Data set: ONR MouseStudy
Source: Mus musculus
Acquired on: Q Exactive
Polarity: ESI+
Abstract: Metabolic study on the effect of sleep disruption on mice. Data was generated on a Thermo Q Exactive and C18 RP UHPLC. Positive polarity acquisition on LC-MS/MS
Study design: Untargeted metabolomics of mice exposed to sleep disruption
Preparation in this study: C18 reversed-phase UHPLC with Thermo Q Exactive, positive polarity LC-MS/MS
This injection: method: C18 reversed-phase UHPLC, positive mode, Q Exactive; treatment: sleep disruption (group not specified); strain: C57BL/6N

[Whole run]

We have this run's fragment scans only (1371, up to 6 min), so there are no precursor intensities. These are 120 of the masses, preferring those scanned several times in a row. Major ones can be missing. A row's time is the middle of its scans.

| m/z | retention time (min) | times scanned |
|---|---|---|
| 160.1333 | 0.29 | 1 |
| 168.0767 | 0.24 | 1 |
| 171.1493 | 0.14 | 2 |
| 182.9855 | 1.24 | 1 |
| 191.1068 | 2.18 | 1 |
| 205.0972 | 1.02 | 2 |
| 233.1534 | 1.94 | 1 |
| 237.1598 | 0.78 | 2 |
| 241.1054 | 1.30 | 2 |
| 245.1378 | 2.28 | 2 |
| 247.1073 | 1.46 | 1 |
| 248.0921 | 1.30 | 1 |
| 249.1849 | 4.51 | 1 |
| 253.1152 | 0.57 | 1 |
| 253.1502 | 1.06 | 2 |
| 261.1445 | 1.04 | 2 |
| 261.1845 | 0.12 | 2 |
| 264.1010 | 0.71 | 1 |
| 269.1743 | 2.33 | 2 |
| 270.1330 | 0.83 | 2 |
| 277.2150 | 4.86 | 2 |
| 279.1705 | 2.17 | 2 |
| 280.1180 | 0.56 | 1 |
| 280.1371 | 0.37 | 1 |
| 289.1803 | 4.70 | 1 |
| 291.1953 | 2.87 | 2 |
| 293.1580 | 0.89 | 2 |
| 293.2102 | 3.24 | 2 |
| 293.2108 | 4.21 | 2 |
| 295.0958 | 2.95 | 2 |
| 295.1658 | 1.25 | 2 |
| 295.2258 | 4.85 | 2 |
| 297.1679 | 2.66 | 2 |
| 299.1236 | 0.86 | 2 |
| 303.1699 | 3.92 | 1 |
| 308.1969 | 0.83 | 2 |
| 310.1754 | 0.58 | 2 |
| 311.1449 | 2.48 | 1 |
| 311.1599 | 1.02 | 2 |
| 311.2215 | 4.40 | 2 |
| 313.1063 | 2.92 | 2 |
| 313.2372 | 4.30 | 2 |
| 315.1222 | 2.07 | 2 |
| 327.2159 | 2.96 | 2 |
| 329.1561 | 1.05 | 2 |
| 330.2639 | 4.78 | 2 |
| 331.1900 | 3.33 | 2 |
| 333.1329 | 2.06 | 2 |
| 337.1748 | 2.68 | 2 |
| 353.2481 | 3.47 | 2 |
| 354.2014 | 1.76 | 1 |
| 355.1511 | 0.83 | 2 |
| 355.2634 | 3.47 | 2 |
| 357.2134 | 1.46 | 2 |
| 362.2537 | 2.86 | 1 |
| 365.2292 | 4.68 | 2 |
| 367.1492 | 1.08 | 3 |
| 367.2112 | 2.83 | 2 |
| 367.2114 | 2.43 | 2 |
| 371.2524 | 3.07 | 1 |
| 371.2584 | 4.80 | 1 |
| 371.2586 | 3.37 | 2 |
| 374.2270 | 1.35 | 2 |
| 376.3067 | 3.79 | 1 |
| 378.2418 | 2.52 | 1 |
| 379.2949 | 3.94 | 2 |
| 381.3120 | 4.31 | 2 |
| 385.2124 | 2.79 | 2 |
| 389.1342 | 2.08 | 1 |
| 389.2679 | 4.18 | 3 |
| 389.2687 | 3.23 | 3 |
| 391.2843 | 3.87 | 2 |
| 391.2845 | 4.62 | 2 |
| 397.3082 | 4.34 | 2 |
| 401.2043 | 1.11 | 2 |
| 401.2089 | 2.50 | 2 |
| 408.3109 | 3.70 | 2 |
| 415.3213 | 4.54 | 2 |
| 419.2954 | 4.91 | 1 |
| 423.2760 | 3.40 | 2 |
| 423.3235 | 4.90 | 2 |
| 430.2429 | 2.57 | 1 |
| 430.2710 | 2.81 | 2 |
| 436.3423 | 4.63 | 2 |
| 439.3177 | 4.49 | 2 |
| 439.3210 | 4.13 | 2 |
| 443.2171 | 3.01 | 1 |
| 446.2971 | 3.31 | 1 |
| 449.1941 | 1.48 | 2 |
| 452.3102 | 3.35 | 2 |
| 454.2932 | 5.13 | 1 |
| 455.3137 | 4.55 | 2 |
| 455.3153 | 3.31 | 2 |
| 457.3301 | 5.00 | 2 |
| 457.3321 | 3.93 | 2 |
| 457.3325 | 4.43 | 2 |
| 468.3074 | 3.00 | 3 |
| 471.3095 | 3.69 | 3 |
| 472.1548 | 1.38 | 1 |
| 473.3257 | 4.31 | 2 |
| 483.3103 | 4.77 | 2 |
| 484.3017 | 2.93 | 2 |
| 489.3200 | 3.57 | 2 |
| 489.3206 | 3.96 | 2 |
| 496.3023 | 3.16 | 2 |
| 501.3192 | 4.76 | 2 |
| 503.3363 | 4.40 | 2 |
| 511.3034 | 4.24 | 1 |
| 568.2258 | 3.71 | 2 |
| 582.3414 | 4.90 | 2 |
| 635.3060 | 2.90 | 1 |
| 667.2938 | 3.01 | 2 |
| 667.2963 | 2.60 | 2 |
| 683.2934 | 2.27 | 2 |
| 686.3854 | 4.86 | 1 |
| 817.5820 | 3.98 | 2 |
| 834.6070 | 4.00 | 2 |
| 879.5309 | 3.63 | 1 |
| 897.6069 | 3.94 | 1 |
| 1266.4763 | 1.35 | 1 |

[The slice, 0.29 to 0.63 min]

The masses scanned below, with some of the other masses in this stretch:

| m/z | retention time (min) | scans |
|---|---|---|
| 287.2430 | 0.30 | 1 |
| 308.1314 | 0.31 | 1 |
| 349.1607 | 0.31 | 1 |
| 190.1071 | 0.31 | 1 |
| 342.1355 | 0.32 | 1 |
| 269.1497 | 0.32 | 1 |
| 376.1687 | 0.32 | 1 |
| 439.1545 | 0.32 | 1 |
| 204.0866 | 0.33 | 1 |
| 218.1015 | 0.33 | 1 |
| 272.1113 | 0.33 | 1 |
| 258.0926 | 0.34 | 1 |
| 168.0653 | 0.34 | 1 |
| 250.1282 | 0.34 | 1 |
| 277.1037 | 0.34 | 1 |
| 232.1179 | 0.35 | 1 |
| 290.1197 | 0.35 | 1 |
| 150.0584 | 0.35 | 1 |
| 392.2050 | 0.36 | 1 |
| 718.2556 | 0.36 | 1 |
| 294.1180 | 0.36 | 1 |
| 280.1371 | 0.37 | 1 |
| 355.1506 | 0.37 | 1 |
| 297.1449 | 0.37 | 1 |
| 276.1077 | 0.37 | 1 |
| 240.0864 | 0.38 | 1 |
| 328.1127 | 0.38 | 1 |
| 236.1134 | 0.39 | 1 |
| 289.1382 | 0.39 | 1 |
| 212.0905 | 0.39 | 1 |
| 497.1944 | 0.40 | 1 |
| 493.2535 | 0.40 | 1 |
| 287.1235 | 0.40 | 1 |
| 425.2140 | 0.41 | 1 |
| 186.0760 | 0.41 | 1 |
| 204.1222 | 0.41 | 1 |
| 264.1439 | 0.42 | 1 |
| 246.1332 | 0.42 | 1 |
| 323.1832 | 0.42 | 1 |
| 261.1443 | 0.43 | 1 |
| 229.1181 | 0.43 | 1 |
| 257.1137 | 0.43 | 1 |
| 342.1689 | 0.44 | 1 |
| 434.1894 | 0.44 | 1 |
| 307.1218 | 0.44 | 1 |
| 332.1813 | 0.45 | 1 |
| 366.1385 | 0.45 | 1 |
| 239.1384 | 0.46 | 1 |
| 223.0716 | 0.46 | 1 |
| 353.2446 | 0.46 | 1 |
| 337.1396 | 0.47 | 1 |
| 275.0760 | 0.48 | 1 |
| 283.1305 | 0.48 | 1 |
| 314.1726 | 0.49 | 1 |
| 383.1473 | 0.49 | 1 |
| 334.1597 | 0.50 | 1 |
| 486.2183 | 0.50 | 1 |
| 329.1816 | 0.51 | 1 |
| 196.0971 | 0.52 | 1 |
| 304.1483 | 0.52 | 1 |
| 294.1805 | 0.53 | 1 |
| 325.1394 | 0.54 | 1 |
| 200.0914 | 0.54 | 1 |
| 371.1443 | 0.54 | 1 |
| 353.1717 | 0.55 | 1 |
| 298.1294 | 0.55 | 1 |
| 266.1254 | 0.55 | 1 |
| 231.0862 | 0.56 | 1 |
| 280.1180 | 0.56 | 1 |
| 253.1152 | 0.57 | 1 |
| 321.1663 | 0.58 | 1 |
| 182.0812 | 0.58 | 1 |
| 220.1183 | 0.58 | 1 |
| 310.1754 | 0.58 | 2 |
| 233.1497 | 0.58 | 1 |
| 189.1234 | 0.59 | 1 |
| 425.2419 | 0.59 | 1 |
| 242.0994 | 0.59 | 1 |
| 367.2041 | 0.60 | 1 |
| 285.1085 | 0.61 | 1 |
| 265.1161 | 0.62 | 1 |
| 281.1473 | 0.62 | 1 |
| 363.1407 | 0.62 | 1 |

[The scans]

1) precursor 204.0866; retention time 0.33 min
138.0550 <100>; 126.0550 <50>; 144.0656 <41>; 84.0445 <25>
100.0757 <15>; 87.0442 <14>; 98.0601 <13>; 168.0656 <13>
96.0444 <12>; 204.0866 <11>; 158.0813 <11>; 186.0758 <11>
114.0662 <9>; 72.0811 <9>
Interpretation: The ion is C8H14NO5+. May be an in-source fragment. Estimated probability 1.00.
Assigned peaks: m/z 204.0866 C8H14NO5+ (precursor) | m/z 186.0758 C8H12NO4+ (H2O lost) | m/z 168.0656 C8H10NO3+ (2 H2O lost) | m/z 158.0813 C7H12NO3+ (CH2O2 lost) | m/z 144.0656 C6H10NO3+ (C2H4O2 lost) | m/z 138.0550 C7H8NO2+ | m/z 126.0550 C6H8NO2+ (C2H6O3 lost) | m/z 100.0757 C5H10NO+ (C3H4O4 lost) | m/z 98.0601 C5H8NO+ (C3H6O4 lost) | m/z 96.0444 C5H6NO+ (C3H8O4 lost) | m/z 87.0442 C4H7O2+ (C4H7NO3 lost) | m/z 84.0445 C4H6NO+ (C4H8O4 lost) | m/z 72.0811 C4H10N+ (C4H4O5 lost)

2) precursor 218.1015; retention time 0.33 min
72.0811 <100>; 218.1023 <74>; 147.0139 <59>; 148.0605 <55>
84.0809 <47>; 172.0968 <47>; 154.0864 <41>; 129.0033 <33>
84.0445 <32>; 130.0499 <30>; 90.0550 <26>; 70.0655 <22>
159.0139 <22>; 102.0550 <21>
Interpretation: Likely formula C9H15NO5 ([M+H]+, ion C9H16NO5+). Estimated probability 0.98.
Assigned peaks: m/z 218.1023 C9H16NO5+ (precursor) | m/z 172.0968 C8H14NO3+ (CH2O2 lost) | m/z 154.0864 C8H12NO2+ (CH2O2 + H2O lost) | m/z 148.0605 C5H10NO4+ (C4H6O lost) | m/z 130.0499 C5H8NO3+ (C4H8O2 lost) | m/z 102.0550 C4H8NO2+ (C5H8O3 lost) | m/z 90.0550 C3H8NO2+ (C6H8O3 lost) | m/z 84.0809 C5H10N+ (C4H6O5 lost) | m/z 84.0445 C4H6NO+ (C5H10O4 lost) | m/z 72.0811 C4H10N+ (C5H6O5 lost) | m/z 70.0655 C4H8N+ (C5H8O5 lost)

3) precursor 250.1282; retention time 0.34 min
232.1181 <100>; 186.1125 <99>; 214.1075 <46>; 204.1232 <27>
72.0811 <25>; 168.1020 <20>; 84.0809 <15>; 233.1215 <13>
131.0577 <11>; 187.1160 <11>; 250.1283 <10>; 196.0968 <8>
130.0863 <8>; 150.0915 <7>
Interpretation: Likely formula C10H19NO6 ([M+H]+, ion C10H20NO6+). Estimated probability 0.99. Likely class: Carboxylic acids and derivatives.
Assigned peaks: m/z 250.1283 C10H20NO6+ (precursor) | m/z 232.1181 C10H18NO5+ (H2O lost) | m/z 214.1075 C10H16NO4+ (2 H2O lost) | m/z 204.1232 C9H18NO4+ (CH2O2 lost) | m/z 196.0968 C10H14NO3+ (3 H2O lost) | m/z 186.1125 C9H16NO3+ (CH2O2 + H2O lost) | m/z 168.1020 C9H14NO2+ | m/z 150.0915 C9H12NO+ | m/z 130.0863 C6H12NO2+ (C4H8O4 lost) | m/z 84.0809 C5H10N+ (C5H10O6 lost) | m/z 72.0811 C4H10N+ (C6H10O6 lost)
Possible structures for C10H19NO6 [M+H]+ (probability): CC(C)C(NCC1(O)OCC(O)C1O)C(=O)O (in silico): 0.14 | CC(C)C(NCC(=O)C(O)C(O)CO)C(=O)O: 0.13 | O=C(O)CCCCNCC1(O)OCC(O)C1O: 0.04 | something else: 0.69

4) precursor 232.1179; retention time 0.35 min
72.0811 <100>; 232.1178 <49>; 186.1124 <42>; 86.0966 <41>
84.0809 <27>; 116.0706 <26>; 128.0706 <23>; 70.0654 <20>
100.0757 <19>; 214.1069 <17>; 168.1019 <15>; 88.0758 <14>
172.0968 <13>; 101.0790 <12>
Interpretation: Comes out with scan 3, and together they fit one molecule, C10H19NO6, as [M+H]+ there and [M+H-H2O]+ here. That would make the ion C10H18NO5+.
Assigned peaks: m/z 232.1178 C10H18NO5+ (precursor) | m/z 214.1069 C10H16NO4+ (H2O lost) | m/z 186.1124 C9H16NO3+ (CH2O2 lost) | m/z 172.0968 C8H14NO3+ (C2H4O2 lost) | m/z 168.1019 C9H14NO2+ (CH2O2 + H2O lost) | m/z 128.0706 C6H10NO2+ (C4H8O3 lost) | m/z 116.0706 C5H10NO2+ (C5H8O3 lost) | m/z 100.0757 C5H10NO+ (C5H8O4 lost) | m/z 88.0758 C4H10NO+ (C6H8O4 lost) | m/z 86.0966 C5H12N+ (C5H6O5 lost) | m/z 84.0809 C5H10N+ (C5H8O5 lost) | m/z 72.0811 C4H10N+ (C6H8O5 lost) | m/z 70.0654 C4H8N+ (C6H10O5 lost)

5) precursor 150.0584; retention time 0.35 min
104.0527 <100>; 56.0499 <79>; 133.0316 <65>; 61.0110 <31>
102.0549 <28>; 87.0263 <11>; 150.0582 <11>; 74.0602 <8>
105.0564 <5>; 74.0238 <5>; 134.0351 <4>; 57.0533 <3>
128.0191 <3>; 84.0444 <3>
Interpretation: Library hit: Methionine; C5H11NO2S; [M+H]+; CSCCC(N)C(=O)O.
Assigned peaks: m/z 150.0582 C5H12NO2S+ (precursor) | m/z 133.0316 C5H9O2S+ (NH3 lost) | m/z 104.0527 C4H10NS+ (CH2O2 lost) | m/z 102.0549 C4H8NO2+ (CH4S lost) | m/z 87.0263 C4H7S+ (CH5NO2 lost) | m/z 84.0444 C4H6NO+ | m/z 74.0602 C3H8NO+ (C2H4OS lost) | m/z 74.0238 C2H4NO2+ (C3H8S lost) | m/z 61.0110 C2H5S+ (C3H7NO2 lost) | m/z 56.0499 C3H6N+ (C2H6O2S lost)

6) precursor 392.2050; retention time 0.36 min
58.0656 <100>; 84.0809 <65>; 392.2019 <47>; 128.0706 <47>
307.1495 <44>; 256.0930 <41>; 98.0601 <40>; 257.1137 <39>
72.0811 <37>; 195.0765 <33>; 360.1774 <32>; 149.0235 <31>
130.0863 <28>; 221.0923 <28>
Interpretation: By mass alone: 84.0809 C5H10N+, 72.0811 C4H10N+, 58.0656 C3H8N+. Possible markers: 84.0809 (lysine or pipecolate immonium). No formula scored well. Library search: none.

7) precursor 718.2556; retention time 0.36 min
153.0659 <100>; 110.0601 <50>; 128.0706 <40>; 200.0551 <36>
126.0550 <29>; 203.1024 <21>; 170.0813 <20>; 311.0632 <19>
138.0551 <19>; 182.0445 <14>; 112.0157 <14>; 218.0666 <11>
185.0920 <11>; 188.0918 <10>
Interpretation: By mass alone: 138.0551 C7H8NO2+. No formula scored well. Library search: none.

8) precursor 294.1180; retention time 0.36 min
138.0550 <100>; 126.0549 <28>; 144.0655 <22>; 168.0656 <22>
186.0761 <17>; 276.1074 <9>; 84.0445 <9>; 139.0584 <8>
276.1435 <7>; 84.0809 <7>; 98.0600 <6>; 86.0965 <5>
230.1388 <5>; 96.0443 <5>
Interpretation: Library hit: N-Acetylmuramic Acid; C11H19NO8; [M+H]+; CC(=O)NC1C(O)OC(CO)C(O)C1OC(C)C(=O)O.
Assigned peaks: m/z 276.1074 C11H18NO7+ (H2O lost) | m/z 186.0761 C8H12NO4+ (C3H8O4 lost) | m/z 168.0656 C8H10NO3+ | m/z 144.0655 C6H10NO3+ (C5H10O5 lost) | m/z 138.0550 C7H8NO2+ | m/z 126.0549 C6H8NO2+ (C5H12O6 lost) | m/z 98.0600 C5H8NO+ (C6H12O7 lost) | m/z 96.0443 C5H6NO+ (C6H14O7 lost) | m/z 84.0445 C4H6NO+

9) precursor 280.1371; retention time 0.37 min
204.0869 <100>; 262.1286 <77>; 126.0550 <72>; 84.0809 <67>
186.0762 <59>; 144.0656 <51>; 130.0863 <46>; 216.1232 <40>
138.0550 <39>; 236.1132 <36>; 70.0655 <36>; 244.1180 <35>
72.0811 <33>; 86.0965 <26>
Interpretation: Likely formula C11H21NO7 ([M+H]+, ion C11H22NO7+). Estimated probability 0.97.
Assigned peaks: m/z 262.1286 C11H20NO6+ (H2O lost) | m/z 244.1180 C11H18NO5+ (2 H2O lost) | m/z 236.1132 C9H18NO6+ (C2H4O lost) | m/z 216.1232 C10H18NO4+ (CH2O2 + H2O lost) | m/z 204.0869 C8H14NO5+ (C3H8O2 lost) | m/z 186.0762 C8H12NO4+ | m/z 144.0656 C6H10NO3+ (C5H12O4 lost) | m/z 138.0550 C7H8NO2+ | m/z 130.0863 C6H12NO2+ (C5H10O5 lost) | m/z 126.0550 C6H8NO2+ | m/z 86.0965 C5H12N+ (C6H10O7 lost) | m/z 84.0809 C5H10N+ (C6H12O7 lost) | m/z 72.0811 C4H10N+ | m/z 70.0655 C4H8N+
Possible structures for C11H21NO7 [M+H]+ (probability): CC(C)C(NC(C=O)C(O)C(O)C(O)CO)C(=O)O: 0.12 | something else: 0.88

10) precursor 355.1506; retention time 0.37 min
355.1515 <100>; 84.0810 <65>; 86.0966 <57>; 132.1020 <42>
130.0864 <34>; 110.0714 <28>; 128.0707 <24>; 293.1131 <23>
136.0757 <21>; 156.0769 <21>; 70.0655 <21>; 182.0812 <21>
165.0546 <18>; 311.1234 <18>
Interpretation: Ion formula probably C16H23N2O7+. This ion alone may not settle the call. Estimated probability 0.58.
Assigned peaks: m/z 355.1515 C16H23N2O7+ (precursor) | m/z 311.1234 C14H19N2O6+ (C2H4O lost) | m/z 293.1131 C14H17N2O5+ (C2H6O2 lost) | m/z 182.0812 C9H12NO3+ (C7H11NO4 lost) | m/z 165.0546 C9H9O3+ (C7H14N2O4 lost) | m/z 136.0757 C8H10NO+ | m/z 132.1020 C6H14NO2+ | m/z 130.0864 C6H12NO2+ | m/z 128.0707 C6H10NO2+ | m/z 86.0966 C5H12N+ | m/z 84.0810 C5H10N+ | m/z 70.0655 C4H8N+

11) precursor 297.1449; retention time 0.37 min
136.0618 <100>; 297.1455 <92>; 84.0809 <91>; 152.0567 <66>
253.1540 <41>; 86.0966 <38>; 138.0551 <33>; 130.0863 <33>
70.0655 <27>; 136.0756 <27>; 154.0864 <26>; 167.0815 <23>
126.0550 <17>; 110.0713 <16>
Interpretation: Likely formula C14H20N2O5 ([M+H]+, ion C14H21N2O5+). Estimated probability 0.73.
Assigned peaks: m/z 297.1455 C14H21N2O5+ (precursor) | m/z 253.1540 C13H21N2O3+ (CO2 lost) | m/z 167.0815 C8H11N2O2+ (C6H10O3 lost) | m/z 154.0864 C8H12NO2+ (C6H9NO3 lost) | m/z 138.0551 C7H8NO2+ (C7H13NO3 lost) | m/z 136.0756 C8H10NO+ (C6H11NO4 lost) | m/z 130.0863 C6H12NO2+ (C8H9NO3 lost) | m/z 126.0550 C6H8NO2+ (C8H13NO3 lost) | m/z 86.0966 C5H12N+ | m/z 84.0809 C5H10N+ | m/z 70.0655 C4H8N+

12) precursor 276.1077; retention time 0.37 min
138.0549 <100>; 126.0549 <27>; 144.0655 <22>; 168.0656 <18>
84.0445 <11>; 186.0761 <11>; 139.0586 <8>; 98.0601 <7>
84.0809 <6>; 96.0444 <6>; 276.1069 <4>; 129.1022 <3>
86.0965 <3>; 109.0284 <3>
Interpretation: Comes out with scan 8, and the two masses fit one molecule, C11H19NO8, as [M+H]+ there and [M+H-H2O]+ here. That would make the ion C11H18NO7+.
Assigned peaks: m/z 276.1069 C11H18NO7+ (precursor) | m/z 186.0761 C8H12NO4+ (C3H6O3 lost) | m/z 168.0656 C8H10NO3+ (C3H8O4 lost) | m/z 144.0655 C6H10NO3+ (C5H8O4 lost) | m/z 138.0549 C7H8NO2+ (C4H10O5 lost) | m/z 126.0549 C6H8NO2+ (C5H10O5 lost) | m/z 98.0601 C5H8NO+ (C6H10O6 lost) | m/z 96.0444 C5H6NO+ (C6H12O6 lost) | m/z 84.0809 C5H10N+ (C6H8O7 lost) | m/z 84.0445 C4H6NO+ (C7H12O6 lost)

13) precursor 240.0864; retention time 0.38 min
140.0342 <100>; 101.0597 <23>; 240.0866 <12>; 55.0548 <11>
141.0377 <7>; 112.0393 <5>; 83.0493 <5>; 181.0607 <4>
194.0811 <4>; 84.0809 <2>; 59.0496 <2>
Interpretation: The ion is C11H14NO5+. Estimated probability 1.00.
Assigned peaks: m/z 240.0866 C11H14NO5+ (precursor) | m/z 140.0342 C6H6NO3+ (C5H8O2 lost) | m/z 112.0393 C5H6NO2+ (C6H8O3 lost) | m/z 101.0597 C5H9O2+ (C6H5NO3 lost) | m/z 83.0493 C5H7O+ (C6H7NO4 lost) | m/z 55.0548 C4H7+ (C7H7NO5 lost)

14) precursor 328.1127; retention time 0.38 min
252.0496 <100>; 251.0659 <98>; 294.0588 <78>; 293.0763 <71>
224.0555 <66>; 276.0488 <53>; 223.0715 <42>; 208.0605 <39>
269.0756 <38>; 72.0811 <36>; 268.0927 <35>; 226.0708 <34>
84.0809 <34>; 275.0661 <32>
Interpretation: Reads as metal adduct ion. Estimated probability 0.56.

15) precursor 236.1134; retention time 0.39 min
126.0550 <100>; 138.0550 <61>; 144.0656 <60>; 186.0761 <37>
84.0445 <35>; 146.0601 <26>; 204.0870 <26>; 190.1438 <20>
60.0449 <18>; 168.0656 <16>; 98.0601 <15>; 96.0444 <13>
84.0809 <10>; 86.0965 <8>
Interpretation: [M+H]+ of C9H17NO6; probably Methyl 2-acetamido-2-deoxy-glucopyranoside, COC1OC(CO)C(O)C(O)C1NC(C)=O or a near isomer. Estimated probability 0.82. Likely class: Organooxygen compounds.
Assigned peaks: m/z 204.0870 C8H14NO5+ (CH4O lost) | m/z 186.0761 C8H12NO4+ | m/z 168.0656 C8H10NO3+ | m/z 146.0601 C9H8NO+ | m/z 144.0656 C6H10NO3+ (C3H8O3 lost) | m/z 138.0550 C7H8NO2+ | m/z 126.0550 C6H8NO2+ | m/z 98.0601 C5H8NO+ (C4H10O5 lost) | m/z 96.0444 C5H6NO+ | m/z 86.0965 C5H12N+ (C4H6O6 lost) | m/z 84.0809 C5H10N+ (C4H8O6 lost) | m/z 84.0445 C4H6NO+ (C5H12O5 lost) | m/z 60.0449 C2H6NO+ (C7H12O5 lost)
Possible structures for C9H17NO6 [M+H]+ (probability): Methyl 2-acetamido-2-deoxy-glucopyranoside, COC1OC(CO)C(O)C(O)C1NC(C)=O: 0.29 | COC1OC(CO)C(O)C(NC(C)=O)C1O: 0.04 | COC1OC(C(O)CO)C(O)C1NC(C)=O: 0.03 | something else: 0.64

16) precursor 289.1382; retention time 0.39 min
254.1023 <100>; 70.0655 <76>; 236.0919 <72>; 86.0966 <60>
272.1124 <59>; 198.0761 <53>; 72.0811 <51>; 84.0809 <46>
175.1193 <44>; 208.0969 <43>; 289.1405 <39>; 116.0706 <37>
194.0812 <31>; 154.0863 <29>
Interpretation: Likely formula C12H20N2O6 ([M+H]+, ion C12H21N2O6+). Estimated probability 0.73.
Assigned peaks: m/z 289.1405 C12H21N2O6+ (precursor) | m/z 272.1124 C12H18NO6+ (NH3 lost) | m/z 254.1023 C12H16NO5+ (H2O + NH3 lost) | m/z 236.0919 C12H14NO4+ (2 H2O + NH3 lost) | m/z 208.0969 C11H14NO3+ | m/z 198.0761 C9H12NO4+ (C3H9NO2 lost) | m/z 194.0812 C10H12NO3+ | m/z 154.0863 C8H12NO2+ (C4H9NO4 lost) | m/z 116.0706 C5H10NO2+ (C7H11NO4 lost) | m/z 86.0966 C5H12N+ | m/z 84.0809 C5H10N+ | m/z 72.0811 C4H10N+ | m/z 70.0655 C4H8N+

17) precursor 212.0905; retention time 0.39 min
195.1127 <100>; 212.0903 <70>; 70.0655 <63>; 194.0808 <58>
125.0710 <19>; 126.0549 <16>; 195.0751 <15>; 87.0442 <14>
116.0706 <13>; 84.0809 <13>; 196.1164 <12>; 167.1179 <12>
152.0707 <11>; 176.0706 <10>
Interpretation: Precursor loses H2O to 194.0808, C2H4O2 to 152.0707. By mass alone: 116.0706 C5H10NO2+, 87.0442 C4H7O2+, 84.0809 C5H10N+, 70.0655 C4H8N+. Possible markers: 70.0655 (proline immonium). No formula scored well. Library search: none.

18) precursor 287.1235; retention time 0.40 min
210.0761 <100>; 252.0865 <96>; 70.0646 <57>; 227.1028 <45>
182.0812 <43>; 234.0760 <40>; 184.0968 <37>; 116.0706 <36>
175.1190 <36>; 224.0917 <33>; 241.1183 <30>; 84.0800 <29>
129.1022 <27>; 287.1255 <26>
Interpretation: Ion formula probably C12H19N2O6+. Estimated probability 0.54.
Assigned peaks: m/z 287.1255 C12H19N2O6+ (precursor) | m/z 252.0865 C12H14NO5+ (H2O + NH3 lost) | m/z 241.1183 C11H17N2O4+ (CH2O2 lost) | m/z 234.0760 C12H12NO4+ (2 H2O + NH3 lost) | m/z 227.1028 C10H15N2O4+ (C2H4O2 lost) | m/z 224.0917 C11H14NO4+ (CH5NO2 lost) | m/z 210.0761 C10H12NO4+ (C2H7NO2 lost) | m/z 184.0968 C9H14NO3+ (C3H5NO3 lost) | m/z 182.0812 C9H12NO3+ (C3H7NO3 lost) | m/z 129.1022 C6H13N2O+ (C6H6O5 lost) | m/z 116.0706 C5H10NO2+ (C7H9NO4 lost) | m/z 84.0800 C5H10N+ | m/z 70.0646 C4H8N+

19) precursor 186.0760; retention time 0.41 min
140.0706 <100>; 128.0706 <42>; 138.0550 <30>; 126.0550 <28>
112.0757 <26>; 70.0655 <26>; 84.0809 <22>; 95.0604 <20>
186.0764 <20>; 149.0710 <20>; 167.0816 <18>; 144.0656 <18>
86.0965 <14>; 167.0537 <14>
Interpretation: The ion is C8H12NO4+. May be an in-source fragment. Estimated probability 0.99.
Assigned peaks: m/z 186.0764 C8H12NO4+ (precursor) | m/z 144.0656 C6H10NO3+ (C2H2O lost) | m/z 140.0706 C7H10NO2+ (CH2O2 lost) | m/z 138.0550 C7H8NO2+ (CH4O2 lost) | m/z 128.0706 C6H10NO2+ (C2H2O2 lost) | m/z 126.0550 C6H8NO2+ (C2H4O2 lost) | m/z 112.0757 C6H10NO+ (C2H2O3 lost) | m/z 86.0965 C5H12N+ (C3O4 lost) | m/z 84.0809 C5H10N+ (C3H2O4 lost) | m/z 70.0655 C4H8N+ (C4H4O4 lost)

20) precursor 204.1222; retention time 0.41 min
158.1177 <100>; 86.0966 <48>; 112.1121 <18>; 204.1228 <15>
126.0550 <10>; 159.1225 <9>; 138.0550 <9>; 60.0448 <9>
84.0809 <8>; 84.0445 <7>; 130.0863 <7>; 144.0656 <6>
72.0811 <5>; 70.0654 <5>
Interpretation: The ion is C9H18NO4+. Estimated probability 1.00.
Assigned peaks: m/z 204.1228 C9H18NO4+ (precursor) | m/z 158.1177 C8H16NO2+ (CH2O2 lost) | m/z 144.0656 C6H10NO3+ (C3H8O lost) | m/z 138.0550 C7H8NO2+ | m/z 130.0863 C6H12NO2+ (C3H6O2 lost) | m/z 126.0550 C6H8NO2+ | m/z 112.1121 C7H14N+ (C2H4O4 lost) | m/z 86.0966 C5H12N+ (C4H6O4 lost) | m/z 84.0809 C5H10N+ (C4H8O4 lost) | m/z 84.0445 C4H6NO+ (C5H12O3 lost) | m/z 72.0811 C4H10N+ (C5H8O4 lost) | m/z 70.0654 C4H8N+ (C5H10O4 lost) | m/z 60.0448 C2H6NO+ (C7H12O3 lost)

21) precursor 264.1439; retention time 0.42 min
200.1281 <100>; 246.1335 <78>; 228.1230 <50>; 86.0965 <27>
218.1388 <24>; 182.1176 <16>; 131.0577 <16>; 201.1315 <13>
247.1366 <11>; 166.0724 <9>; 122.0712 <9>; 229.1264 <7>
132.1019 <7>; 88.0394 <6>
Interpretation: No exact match. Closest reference: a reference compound, CC(C)CC(NC(C=O)C(O)C(O)C(O)CO)C(=O)O ([M+H]+ 294.1547), shifted by -30.0106 (-CH2O). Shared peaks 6, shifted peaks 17. Ion C11H22NO6+, neutral C11H21NO6. The scaffold is a hypothesis.
Assigned peaks: m/z 246.1335 C11H20NO5+ (H2O lost) | m/z 228.1230 C11H18NO4+ (2 H2O lost) | m/z 218.1388 C10H20NO4+ (CH2O2 lost) | m/z 200.1281 C10H18NO3+ (CH2O2 + H2O lost) | m/z 182.1176 C10H16NO2+ | m/z 132.1019 C6H14NO2+ (C5H8O4 lost) | m/z 88.0394 C3H6NO2+ (C8H16O4 lost) | m/z 86.0965 C5H12N+ (C6H10O6 lost)

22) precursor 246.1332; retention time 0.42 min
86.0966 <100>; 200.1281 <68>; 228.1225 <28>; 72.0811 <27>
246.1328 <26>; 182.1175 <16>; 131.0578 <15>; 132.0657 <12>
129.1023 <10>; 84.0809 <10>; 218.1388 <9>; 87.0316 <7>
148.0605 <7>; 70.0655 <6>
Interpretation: Appears at about the same time as scan 21, and together they fit one molecule, C11H21NO6, as [M+H]+ there and [M+H-H2O]+ here. That would make the ion C11H20NO5+.
Assigned peaks: m/z 246.1328 C11H20NO5+ (precursor) | m/z 228.1225 C11H18NO4+ (H2O lost) | m/z 218.1388 C10H20NO4+ (CO lost) | m/z 200.1281 C10H18NO3+ (CH2O2 lost) | m/z 182.1175 C10H16NO2+ (CH2O2 + H2O lost) | m/z 148.0605 C5H10NO4+ (C6H10O lost) | m/z 132.0657 C5H10NO3+ (C6H10O2 lost) | m/z 86.0966 C5H12N+ (C6H8O5 lost) | m/z 84.0809 C5H10N+ (C6H10O5 lost) | m/z 72.0811 C4H10N+ (C7H10O5 lost) | m/z 70.0655 C4H8N+ (C7H12O5 lost)

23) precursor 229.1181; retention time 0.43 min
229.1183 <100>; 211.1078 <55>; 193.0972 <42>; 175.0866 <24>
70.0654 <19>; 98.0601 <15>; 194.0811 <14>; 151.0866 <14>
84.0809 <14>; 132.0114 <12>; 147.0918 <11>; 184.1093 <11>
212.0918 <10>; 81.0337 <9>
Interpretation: The ion is C10H17N2O4+. Estimated probability 0.97.
Assigned peaks: m/z 229.1183 C10H17N2O4+ (precursor) | m/z 212.0918 C10H14NO4+ (NH3 lost) | m/z 211.1078 C10H15N2O3+ (H2O lost) | m/z 194.0811 C10H12NO3+ (H2O + NH3 lost) | m/z 193.0972 C10H13N2O2+ (2 H2O lost) | m/z 175.0866 C10H11N2O+ (3 H2O lost) | m/z 151.0866 C8H11N2O+ (C2H6O3 lost) | m/z 147.0918 C9H11N2+ | m/z 98.0601 C5H8NO+ (C5H9NO3 lost) | m/z 84.0809 C5H10N+ (C5H7NO4 lost) | m/z 81.0337 C5H5O+ (C5H12N2O3 lost) | m/z 70.0654 C4H8N+ (C6H9NO4 lost)

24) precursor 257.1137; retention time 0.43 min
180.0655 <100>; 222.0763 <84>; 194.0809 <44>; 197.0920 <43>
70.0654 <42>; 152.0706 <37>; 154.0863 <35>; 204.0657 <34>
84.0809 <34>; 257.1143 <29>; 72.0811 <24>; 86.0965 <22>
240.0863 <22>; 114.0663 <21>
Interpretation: Ion formula probably C11H17N2O5+. Estimated probability 0.67.
Assigned peaks: m/z 257.1143 C11H17N2O5+ (precursor) | m/z 240.0863 C11H14NO5+ (NH3 lost) | m/z 222.0763 C11H12NO4+ (H2O + NH3 lost) | m/z 204.0657 C11H10NO3+ (2 H2O + NH3 lost) | m/z 197.0920 C9H13N2O3+ (C2H4O2 lost) | m/z 194.0809 C10H12NO3+ (CH5NO2 lost) | m/z 180.0655 C9H10NO3+ (C2H7NO2 lost) | m/z 154.0863 C8H12NO2+ (C3H5NO3 lost) | m/z 152.0706 C8H10NO2+ (C3H7NO3 lost) | m/z 86.0965 C5H12N+ (C6H5NO5 lost) | m/z 84.0809 C5H10N+ (C6H7NO5 lost) | m/z 72.0811 C4H10N+ (C7H7NO5 lost) | m/z 70.0654 C4H8N+ (C7H9NO5 lost)
Possible structures for C11H16N2O5 [M+H]+ (probability): NC(=O)CCC(NCc1ccc(CO)o1)C(=O)O: 0.10 | something else: 0.90

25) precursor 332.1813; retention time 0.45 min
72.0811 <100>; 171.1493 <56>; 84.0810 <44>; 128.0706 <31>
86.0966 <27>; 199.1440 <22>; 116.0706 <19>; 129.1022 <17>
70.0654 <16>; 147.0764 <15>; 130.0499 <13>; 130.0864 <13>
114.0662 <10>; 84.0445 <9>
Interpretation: Likely formula C14H25N3O6 ([M+H]+, ion C14H26N3O6+). Estimated probability 0.98.
Assigned peaks: m/z 199.1440 C10H19N2O2+ (C4H7NO4 lost) | m/z 171.1493 C9H19N2O+ (C5H7NO5 lost) | m/z 147.0764 C5H11N2O3+ (C9H15NO3 lost) | m/z 130.0864 C6H12NO2+ | m/z 130.0499 C5H8NO3+ | m/z 129.1022 C6H13N2O+ | m/z 128.0706 C6H10NO2+ | m/z 116.0706 C5H10NO2+ | m/z 114.0662 C4H8N3O+ | m/z 86.0966 C5H12N+ | m/z 84.0810 C5H10N+ | m/z 84.0445 C4H6NO+ | m/z 72.0811 C4H10N+ | m/z 70.0654 C4H8N+
Possible structures for C14H25N3O6 [M+H]+ (probability): Val-Val-Asp, CC(C)C(N)C(=O)NC(C(=O)NC(CC(=O)O)C(=O)O)C(C)C: 0.16 | something else: 0.84

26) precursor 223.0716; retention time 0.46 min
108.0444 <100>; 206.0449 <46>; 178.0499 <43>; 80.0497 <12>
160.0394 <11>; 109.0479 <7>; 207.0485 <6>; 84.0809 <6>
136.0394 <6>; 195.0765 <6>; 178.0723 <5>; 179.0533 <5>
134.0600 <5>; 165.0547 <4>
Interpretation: Likely formula C10H10N2O4 ([M+H]+, ion C10H11N2O4+). Estimated probability 0.72.
Assigned peaks: m/z 206.0449 C10H8NO4+ (NH3 lost) | m/z 195.0765 C9H11N2O3+ (CO lost) | m/z 178.0499 C9H8NO3+ (CH3NO lost) | m/z 160.0394 C9H6NO2+ (CH5NO2 lost) | m/z 136.0394 C7H6NO2+ (C3H5NO2 lost) | m/z 134.0600 C8H8NO+ (C2H3NO3 lost) | m/z 108.0444 C6H6NO+ (C4H5NO3 lost) | m/z 80.0497 C5H6N+ (C5H5NO4 lost)

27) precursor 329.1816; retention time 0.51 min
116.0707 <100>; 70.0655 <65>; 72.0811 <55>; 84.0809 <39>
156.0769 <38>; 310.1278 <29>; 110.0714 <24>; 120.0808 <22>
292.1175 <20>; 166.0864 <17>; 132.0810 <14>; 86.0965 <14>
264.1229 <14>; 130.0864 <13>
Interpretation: Likely formula C14H24N4O5 ([M+H]+, ion C14H25N4O5+). Estimated probability 0.93.
Assigned peaks: m/z 166.0864 C9H12NO2+ (C5H13N3O3 lost) | m/z 156.0769 C6H10N3O2+ (C8H15NO3 lost) | m/z 132.0810 C9H10N+ (C5H15N3O5 lost) | m/z 130.0864 C6H12NO2+ (C8H13N3O3 lost) | m/z 120.0808 C8H10N+ | m/z 116.0707 C5H10NO2+ | m/z 110.0714 C5H8N3+ | m/z 86.0965 C5H12N+ | m/z 84.0809 C5H10N+ | m/z 72.0811 C4H10N+ | m/z 70.0655 C4H8N+
Possible structures for C14H24N4O5 [M+H]+ (probability): Val-Asn-Pro, CC(C)C(N)C(=O)NC(CC(N)=O)C(=O)N1CCCC1C(=O)O: 0.47 | something else: 0.53

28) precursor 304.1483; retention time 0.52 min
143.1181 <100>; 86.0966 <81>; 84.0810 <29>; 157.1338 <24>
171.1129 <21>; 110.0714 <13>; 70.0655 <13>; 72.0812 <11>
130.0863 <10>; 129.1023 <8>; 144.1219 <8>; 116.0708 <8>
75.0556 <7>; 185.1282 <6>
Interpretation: Likely formula C12H21N3O6 ([M+H]+, ion C12H22N3O6+). Estimated probability 0.98.
Assigned peaks: m/z 185.1282 C9H17N2O2+ (C3H5NO4 lost) | m/z 171.1129 C8H15N2O2+ (C4H7NO4 lost) | m/z 157.1338 C8H17N2O+ (C4H5NO5 lost) | m/z 143.1181 C7H15N2O+ (C5H7NO5 lost) | m/z 130.0863 C6H12NO2+ (C6H10N2O4 lost) | m/z 129.1023 C6H13N2O+ (C6H9NO5 lost) | m/z 116.0708 C5H10NO2+ (C7H12N2O4 lost) | m/z 110.0714 C5H8N3+ (C7H14O6 lost) | m/z 86.0966 C5H12N+ | m/z 84.0810 C5H10N+ | m/z 75.0556 C2H7N2O+ | m/z 72.0812 C4H10N+ | m/z 70.0655 C4H8N+
Possible structures for C12H21N3O6 [M+H]+ (probability): Gly-Ile-Asp, CCC(C)C(NC(=O)CN)C(=O)NC(CC(=O)O)C(=O)O: 0.10 | Gly-Leu-Asp, CC(C)CC(NC(=O)CN)C(=O)NC(CC(=O)O)C(=O)O: 0.06 | something else: 0.84

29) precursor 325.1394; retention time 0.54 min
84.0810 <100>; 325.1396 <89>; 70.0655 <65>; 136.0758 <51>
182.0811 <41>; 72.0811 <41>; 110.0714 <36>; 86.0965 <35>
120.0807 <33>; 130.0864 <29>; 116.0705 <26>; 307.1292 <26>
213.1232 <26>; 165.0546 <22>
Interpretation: Likely formula C15H20N2O6 ([M+H]+, ion C15H21N2O6+). Estimated probability 0.77.
Assigned peaks: m/z 325.1396 C15H21N2O6+ (precursor) | m/z 307.1292 C15H19N2O5+ (H2O lost) | m/z 213.1232 C10H17N2O3+ (C5H4O3 lost) | m/z 182.0811 C9H12NO3+ (C6H9NO3 lost) | m/z 165.0546 C9H9O3+ (C6H12N2O3 lost) | m/z 136.0758 C8H10NO+ (C7H11NO5 lost) | m/z 130.0864 C6H12NO2+ (C9H9NO4 lost) | m/z 120.0807 C8H10N+ | m/z 116.0705 C5H10NO2+ | m/z 86.0965 C5H12N+ | m/z 84.0810 C5H10N+ | m/z 72.0811 C4H10N+ | m/z 70.0655 C4H8N+

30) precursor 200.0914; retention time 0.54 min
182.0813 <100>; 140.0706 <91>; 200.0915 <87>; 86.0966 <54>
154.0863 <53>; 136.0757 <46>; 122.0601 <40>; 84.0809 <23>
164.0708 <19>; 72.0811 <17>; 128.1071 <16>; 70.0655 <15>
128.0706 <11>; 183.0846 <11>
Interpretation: The ion is C9H14NO4+. Estimated probability 1.00.
Assigned peaks: m/z 200.0915 C9H14NO4+ (precursor) | m/z 182.0813 C9H12NO3+ (H2O lost) | m/z 164.0708 C9H10NO2+ (2 H2O lost) | m/z 154.0863 C8H12NO2+ (CH2O2 lost) | m/z 140.0706 C7H10NO2+ (C2H4O2 lost) | m/z 136.0757 C8H10NO+ (CH2O2 + H2O lost) | m/z 128.1071 C7H14NO+ (C2O3 lost) | m/z 128.0706 C6H10NO2+ (C3H4O2 lost) | m/z 122.0601 C7H8NO+ (C2H6O3 lost) | m/z 86.0966 C5H12N+ (C4H2O4 lost) | m/z 84.0809 C5H10N+ (C4H4O4 lost) | m/z 72.0811 C4H10N+ (C5H4O4 lost) | m/z 70.0655 C4H8N+ (C5H6O4 lost)

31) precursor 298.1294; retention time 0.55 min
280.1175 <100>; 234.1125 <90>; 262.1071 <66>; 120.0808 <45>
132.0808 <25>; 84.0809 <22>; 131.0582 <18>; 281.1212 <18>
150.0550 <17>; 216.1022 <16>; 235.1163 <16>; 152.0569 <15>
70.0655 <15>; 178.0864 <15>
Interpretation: Likely formula C14H19NO6 ([M+H]+, ion C14H20NO6+). Estimated probability 0.95.
Assigned peaks: m/z 280.1175 C14H18NO5+ (H2O lost) | m/z 262.1071 C14H16NO4+ (2 H2O lost) | m/z 234.1125 C13H16NO3+ (CH2O2 + H2O lost) | m/z 216.1022 C13H14NO2+ | m/z 178.0864 C10H12NO2+ (C4H8O4 lost) | m/z 150.0550 C8H8NO2+ (C6H12O4 lost) | m/z 132.0808 C9H10N+ (C5H10O6 lost) | m/z 120.0808 C8H10N+ (C6H10O6 lost) | m/z 84.0809 C5H10N+ | m/z 70.0655 C4H8N+
Possible structures for C14H19NO6 [M+H]+ (probability): O=C(O)C(Cc1ccccc1)NCC1(O)OCC(O)C1O: 0.24 | O=C(O)C(Cc1ccccc1)NCC(=O)C(O)C(O)CO: 0.19 | something else: 0.57

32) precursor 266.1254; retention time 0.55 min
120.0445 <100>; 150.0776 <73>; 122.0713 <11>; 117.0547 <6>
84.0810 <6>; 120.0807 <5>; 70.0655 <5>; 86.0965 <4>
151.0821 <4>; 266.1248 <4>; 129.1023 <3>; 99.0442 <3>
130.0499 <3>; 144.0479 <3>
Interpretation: Likely formula C11H15N5O3 ([M+H]+, ion C11H16N5O3+). Estimated probability 0.95.
Assigned peaks: m/z 266.1248 C11H16N5O3+ (precursor) | m/z 150.0776 C6H8N5+ (C5H8O3 lost) | m/z 122.0713 C6H8N3+ (C5H8N2O3 lost) | m/z 120.0807 C8H10N+ (C3H6N4O3 lost) | m/z 120.0445 C7H6NO+ (C4H10N4O2 lost) | m/z 117.0547 C5H9O3+ (C6H7N5 lost) | m/z 86.0965 C5H12N+ (C6H4N4O3 lost) | m/z 84.0810 C5H10N+ (C6H6N4O3 lost) | m/z 70.0655 C4H8N+ (C7H8N4O3 lost)

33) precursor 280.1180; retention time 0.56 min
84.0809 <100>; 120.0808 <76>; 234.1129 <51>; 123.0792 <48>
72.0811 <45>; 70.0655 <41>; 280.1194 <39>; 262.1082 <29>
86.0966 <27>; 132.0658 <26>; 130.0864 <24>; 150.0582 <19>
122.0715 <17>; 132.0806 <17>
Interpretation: Elutes with scan 31, and the two masses fit one molecule, C14H19NO6, as [M+H]+ there and [M+H-H2O]+ here. That would make the ion C14H18NO5+.
Assigned peaks: m/z 280.1194 C14H18NO5+ (precursor) | m/z 262.1082 C14H16NO4+ (H2O lost) | m/z 234.1129 C13H16NO3+ (CH2O2 lost) | m/z 132.0806 C9H10N+ (C5H8O5 lost) | m/z 132.0658 C5H10NO3+ (C9H8O2 lost) | m/z 130.0864 C6H12NO2+ (C8H6O3 lost) | m/z 120.0808 C8H10N+ (C6H8O5 lost) | m/z 86.0966 C5H12N+ (C9H6O5 lost) | m/z 84.0809 C5H10N+ (C9H8O5 lost) | m/z 72.0811 C4H10N+ | m/z 70.0655 C4H8N+

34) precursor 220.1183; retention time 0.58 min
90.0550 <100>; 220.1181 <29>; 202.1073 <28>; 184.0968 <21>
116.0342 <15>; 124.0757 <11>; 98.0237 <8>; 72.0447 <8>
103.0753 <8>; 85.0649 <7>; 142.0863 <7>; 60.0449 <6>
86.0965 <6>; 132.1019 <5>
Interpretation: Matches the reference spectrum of pantothenic acid. Formula C9H17NO5, ion [M+H]+, structure CC(C)(CO)C(O)C(=O)NCCC(=O)O.
Assigned peaks: m/z 220.1181 C9H18NO5+ (precursor) | m/z 202.1073 C9H16NO4+ (H2O lost) | m/z 184.0968 C9H14NO3+ (2 H2O lost) | m/z 142.0863 C7H12NO2+ (C2H6O3 lost) | m/z 124.0757 C7H10NO+ | m/z 116.0342 C4H6NO3+ (piece *C(=O)NCCC(=O)O) | m/z 103.0753 C5H11O2+ (piece *C(O)C(C)(C)CO) | m/z 98.0237 C4H4NO2+ | m/z 90.0550 C3H8NO2+ (C6H10O3 lost) | m/z 86.0965 C5H12N+ (C4H6O5 lost) | m/z 85.0649 C5H9O+ (C4H9NO4 lost) | m/z 72.0447 C3H6NO+ (C6H12O4 lost)

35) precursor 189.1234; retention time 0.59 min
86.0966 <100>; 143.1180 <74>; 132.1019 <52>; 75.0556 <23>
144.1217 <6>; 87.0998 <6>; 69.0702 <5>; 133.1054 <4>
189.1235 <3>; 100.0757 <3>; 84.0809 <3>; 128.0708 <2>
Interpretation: Likely formula C8H16N2O3 ([M+H]+, ion C8H17N2O3+). Estimated probability 0.96.
Assigned peaks: m/z 189.1235 C8H17N2O3+ (precursor) | m/z 143.1180 C7H15N2O+ (CH2O2 lost) | m/z 132.1019 C6H14NO2+ (C2H3NO lost) | m/z 86.0966 C5H12N+ (C3H5NO3 lost) | m/z 75.0556 C2H7N2O+ (C6H10O2 lost) | m/z 69.0702 C5H9+ (C3H8N2O3 lost)
Possible structures for C8H16N2O3 [M+H]+ (probability): Gly-Ile, CCC(C)C(NC(=O)CN)C(=O)O: 0.15 | Gly-Leu, CC(C)CC(NC(=O)CN)C(=O)O: 0.12 | something else: 0.73

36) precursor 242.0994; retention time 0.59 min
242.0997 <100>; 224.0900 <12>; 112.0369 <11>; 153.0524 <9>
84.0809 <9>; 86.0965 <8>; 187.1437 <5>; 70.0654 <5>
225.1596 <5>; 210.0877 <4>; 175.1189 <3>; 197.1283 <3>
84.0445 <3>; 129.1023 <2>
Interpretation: Elutes with scan 34, and the two masses fit one molecule, C9H17NO5, as [M+H]+ there and [M+Na]+ here. So this ion is probably C9H17NNaO5+.
Assigned peaks: m/z 242.0997 C9H17NNaO5+ (precursor) | m/z 224.0900 C9H15NNaO4+ (H2O lost) | m/z 153.0524 C6H10NaO3+ (C3H7NO2 lost) | m/z 112.0369 C3H7NNaO2+ (C6H10O3 lost) | m/z 86.0965 C5H12N+ (C4H5NaO5 lost) | m/z 84.0809 C5H10N+ (C4H7NaO5 lost) | m/z 84.0445 C4H6NO+ (C5H11NaO4 lost) | m/z 70.0654 C4H8N+ (C5H9NaO5 lost)
Possible structures for C9H17NO5 [M+Na]+ (probability): pantothenic acid, CC(C)(CO)C(O)C(=O)NCCC(=O)O: 0.27 | something else: 0.73

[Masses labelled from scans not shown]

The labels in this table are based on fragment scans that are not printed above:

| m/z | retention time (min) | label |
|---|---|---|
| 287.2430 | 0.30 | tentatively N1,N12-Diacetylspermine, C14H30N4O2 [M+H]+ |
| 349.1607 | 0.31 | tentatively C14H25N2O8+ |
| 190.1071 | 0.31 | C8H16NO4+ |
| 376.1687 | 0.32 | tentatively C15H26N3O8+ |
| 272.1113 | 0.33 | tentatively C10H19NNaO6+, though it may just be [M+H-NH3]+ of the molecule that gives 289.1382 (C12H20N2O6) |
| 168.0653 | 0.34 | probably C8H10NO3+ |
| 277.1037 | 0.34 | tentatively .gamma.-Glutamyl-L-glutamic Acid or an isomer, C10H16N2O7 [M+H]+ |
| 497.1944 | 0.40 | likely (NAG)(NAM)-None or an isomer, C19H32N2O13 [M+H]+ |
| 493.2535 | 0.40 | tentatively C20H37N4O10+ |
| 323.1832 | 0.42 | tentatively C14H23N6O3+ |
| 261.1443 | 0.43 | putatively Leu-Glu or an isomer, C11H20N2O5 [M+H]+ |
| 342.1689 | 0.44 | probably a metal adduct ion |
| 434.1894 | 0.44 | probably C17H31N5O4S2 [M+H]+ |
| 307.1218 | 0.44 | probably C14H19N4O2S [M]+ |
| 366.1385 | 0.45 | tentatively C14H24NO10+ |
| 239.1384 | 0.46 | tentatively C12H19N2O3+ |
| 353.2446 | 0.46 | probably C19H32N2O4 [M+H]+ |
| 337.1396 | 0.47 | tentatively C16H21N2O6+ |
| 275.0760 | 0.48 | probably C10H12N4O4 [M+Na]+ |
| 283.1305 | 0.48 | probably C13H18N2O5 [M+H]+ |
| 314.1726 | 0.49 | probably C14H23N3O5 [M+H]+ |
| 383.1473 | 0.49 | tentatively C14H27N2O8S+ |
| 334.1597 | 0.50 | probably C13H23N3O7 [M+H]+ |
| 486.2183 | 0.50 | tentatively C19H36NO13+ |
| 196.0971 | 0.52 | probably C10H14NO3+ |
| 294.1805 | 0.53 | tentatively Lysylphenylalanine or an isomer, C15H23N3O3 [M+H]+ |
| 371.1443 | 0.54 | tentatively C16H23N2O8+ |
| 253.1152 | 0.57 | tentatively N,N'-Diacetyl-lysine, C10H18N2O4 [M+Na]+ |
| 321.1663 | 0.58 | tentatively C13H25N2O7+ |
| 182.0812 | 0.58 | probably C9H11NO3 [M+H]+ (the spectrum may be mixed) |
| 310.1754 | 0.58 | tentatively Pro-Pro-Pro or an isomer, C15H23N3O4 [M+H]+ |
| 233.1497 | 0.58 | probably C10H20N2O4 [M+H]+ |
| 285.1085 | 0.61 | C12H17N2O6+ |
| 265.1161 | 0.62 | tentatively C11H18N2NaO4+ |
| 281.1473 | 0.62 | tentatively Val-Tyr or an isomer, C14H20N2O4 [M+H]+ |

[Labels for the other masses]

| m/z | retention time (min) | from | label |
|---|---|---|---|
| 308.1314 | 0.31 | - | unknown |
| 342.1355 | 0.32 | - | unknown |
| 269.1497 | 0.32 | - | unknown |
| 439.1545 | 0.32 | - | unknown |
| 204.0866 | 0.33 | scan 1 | C8H14NO5+ |
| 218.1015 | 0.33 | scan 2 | probably C9H15NO5 [M+H]+ |
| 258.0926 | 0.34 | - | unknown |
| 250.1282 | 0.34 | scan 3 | probably C10H19NO6 [M+H]+ |
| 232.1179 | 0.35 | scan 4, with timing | probably [M+H-H2O]+ of the molecule that gives 250.1282 (C10H19NO6) |
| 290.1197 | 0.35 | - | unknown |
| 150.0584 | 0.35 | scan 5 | putatively Methionine, C5H11NO2S [M+H]+ |
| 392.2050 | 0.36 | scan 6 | unknown |
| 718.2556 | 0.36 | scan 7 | unknown |
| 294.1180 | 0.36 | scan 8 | putatively N-Acetylmuramic Acid, C11H19NO8 [M+H]+ |
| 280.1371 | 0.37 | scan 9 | probably C11H21NO7 [M+H]+ |
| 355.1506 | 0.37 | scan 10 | tentatively C16H23N2O7+ |
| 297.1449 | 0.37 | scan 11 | probably C14H20N2O5 [M+H]+ |
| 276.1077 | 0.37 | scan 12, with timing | probably [M+H-H2O]+ of the molecule that gives 294.1180 (putatively N-Acetylmuramic Acid) |
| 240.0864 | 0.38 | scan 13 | C11H14NO5+ |
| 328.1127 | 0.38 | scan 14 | probably a metal adduct ion |
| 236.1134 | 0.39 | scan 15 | likely Methyl 2-acetamido-2-deoxy-glucopyranoside or an isomer, C9H17NO6 [M+H]+ |
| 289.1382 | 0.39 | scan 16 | probably C12H20N2O6 [M+H]+ |
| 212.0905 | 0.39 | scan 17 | unknown |
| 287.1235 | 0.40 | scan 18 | tentatively C12H19N2O6+ |
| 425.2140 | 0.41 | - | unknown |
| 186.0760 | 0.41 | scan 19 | C8H12NO4+ |
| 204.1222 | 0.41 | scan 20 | C9H18NO4+ |
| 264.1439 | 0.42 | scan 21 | probably C11H21NO6 [M+H]+ |
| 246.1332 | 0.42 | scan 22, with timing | probably [M+H-H2O]+ of the molecule that gives 264.1439 (C11H21NO6) |
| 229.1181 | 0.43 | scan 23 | C10H17N2O4+ |
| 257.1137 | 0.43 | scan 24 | tentatively C11H17N2O5+ |
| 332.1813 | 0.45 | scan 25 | probably C14H25N3O6 [M+H]+ |
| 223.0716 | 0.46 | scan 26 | probably C10H10N2O4 [M+H]+ |
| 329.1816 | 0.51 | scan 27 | probably C14H24N4O5 [M+H]+ |
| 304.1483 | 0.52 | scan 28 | probably C12H21N3O6 [M+H]+ |
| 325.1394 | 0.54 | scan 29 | probably C15H20N2O6 [M+H]+ |
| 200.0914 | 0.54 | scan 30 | C9H14NO4+ |
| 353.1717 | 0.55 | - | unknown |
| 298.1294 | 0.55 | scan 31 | probably C14H19NO6 [M+H]+ |
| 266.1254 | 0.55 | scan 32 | probably C11H15N5O3 [M+H]+ |
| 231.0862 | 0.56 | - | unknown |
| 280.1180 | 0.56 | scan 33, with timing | probably [M+H-H2O]+ of the molecule that gives 298.1294 (C14H19NO6) |
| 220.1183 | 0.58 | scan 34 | putatively pantothenic acid, C9H17NO5 [M+H]+ |
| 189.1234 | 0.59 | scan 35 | probably C8H16N2O3 [M+H]+ |
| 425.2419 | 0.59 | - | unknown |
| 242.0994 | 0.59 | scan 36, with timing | probably [M+Na]+ of the molecule that gives 220.1183 (putatively pantothenic acid) |
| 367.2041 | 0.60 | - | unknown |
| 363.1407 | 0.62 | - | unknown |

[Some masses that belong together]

- At 0.34 min, 2 masses probably come from one molecule, C10H19NO6: 250.1282 [M+H]+ and 232.1179 [M+H-H2O]+.
- At 0.36 min, 2 masses probably come from one molecule, putatively N-Acetylmuramic Acid (C11H19NO8): 294.1180 [M+H]+ and 276.1077 [M+H-H2O]+.
- At 0.42 min, 2 masses probably come from one molecule, C11H21NO6: 264.1439 [M+H]+ and 246.1332 [M+H-H2O]+.
- At 0.55 min, 2 masses probably come from one molecule, C14H19NO6: 298.1294 [M+H]+ and 280.1180 [M+H-H2O]+.
- At 0.58 min, 2 masses probably come from one molecule, putatively pantothenic acid (C9H17NO5): 220.1183 [M+H]+ and 242.0994 [M+Na]+.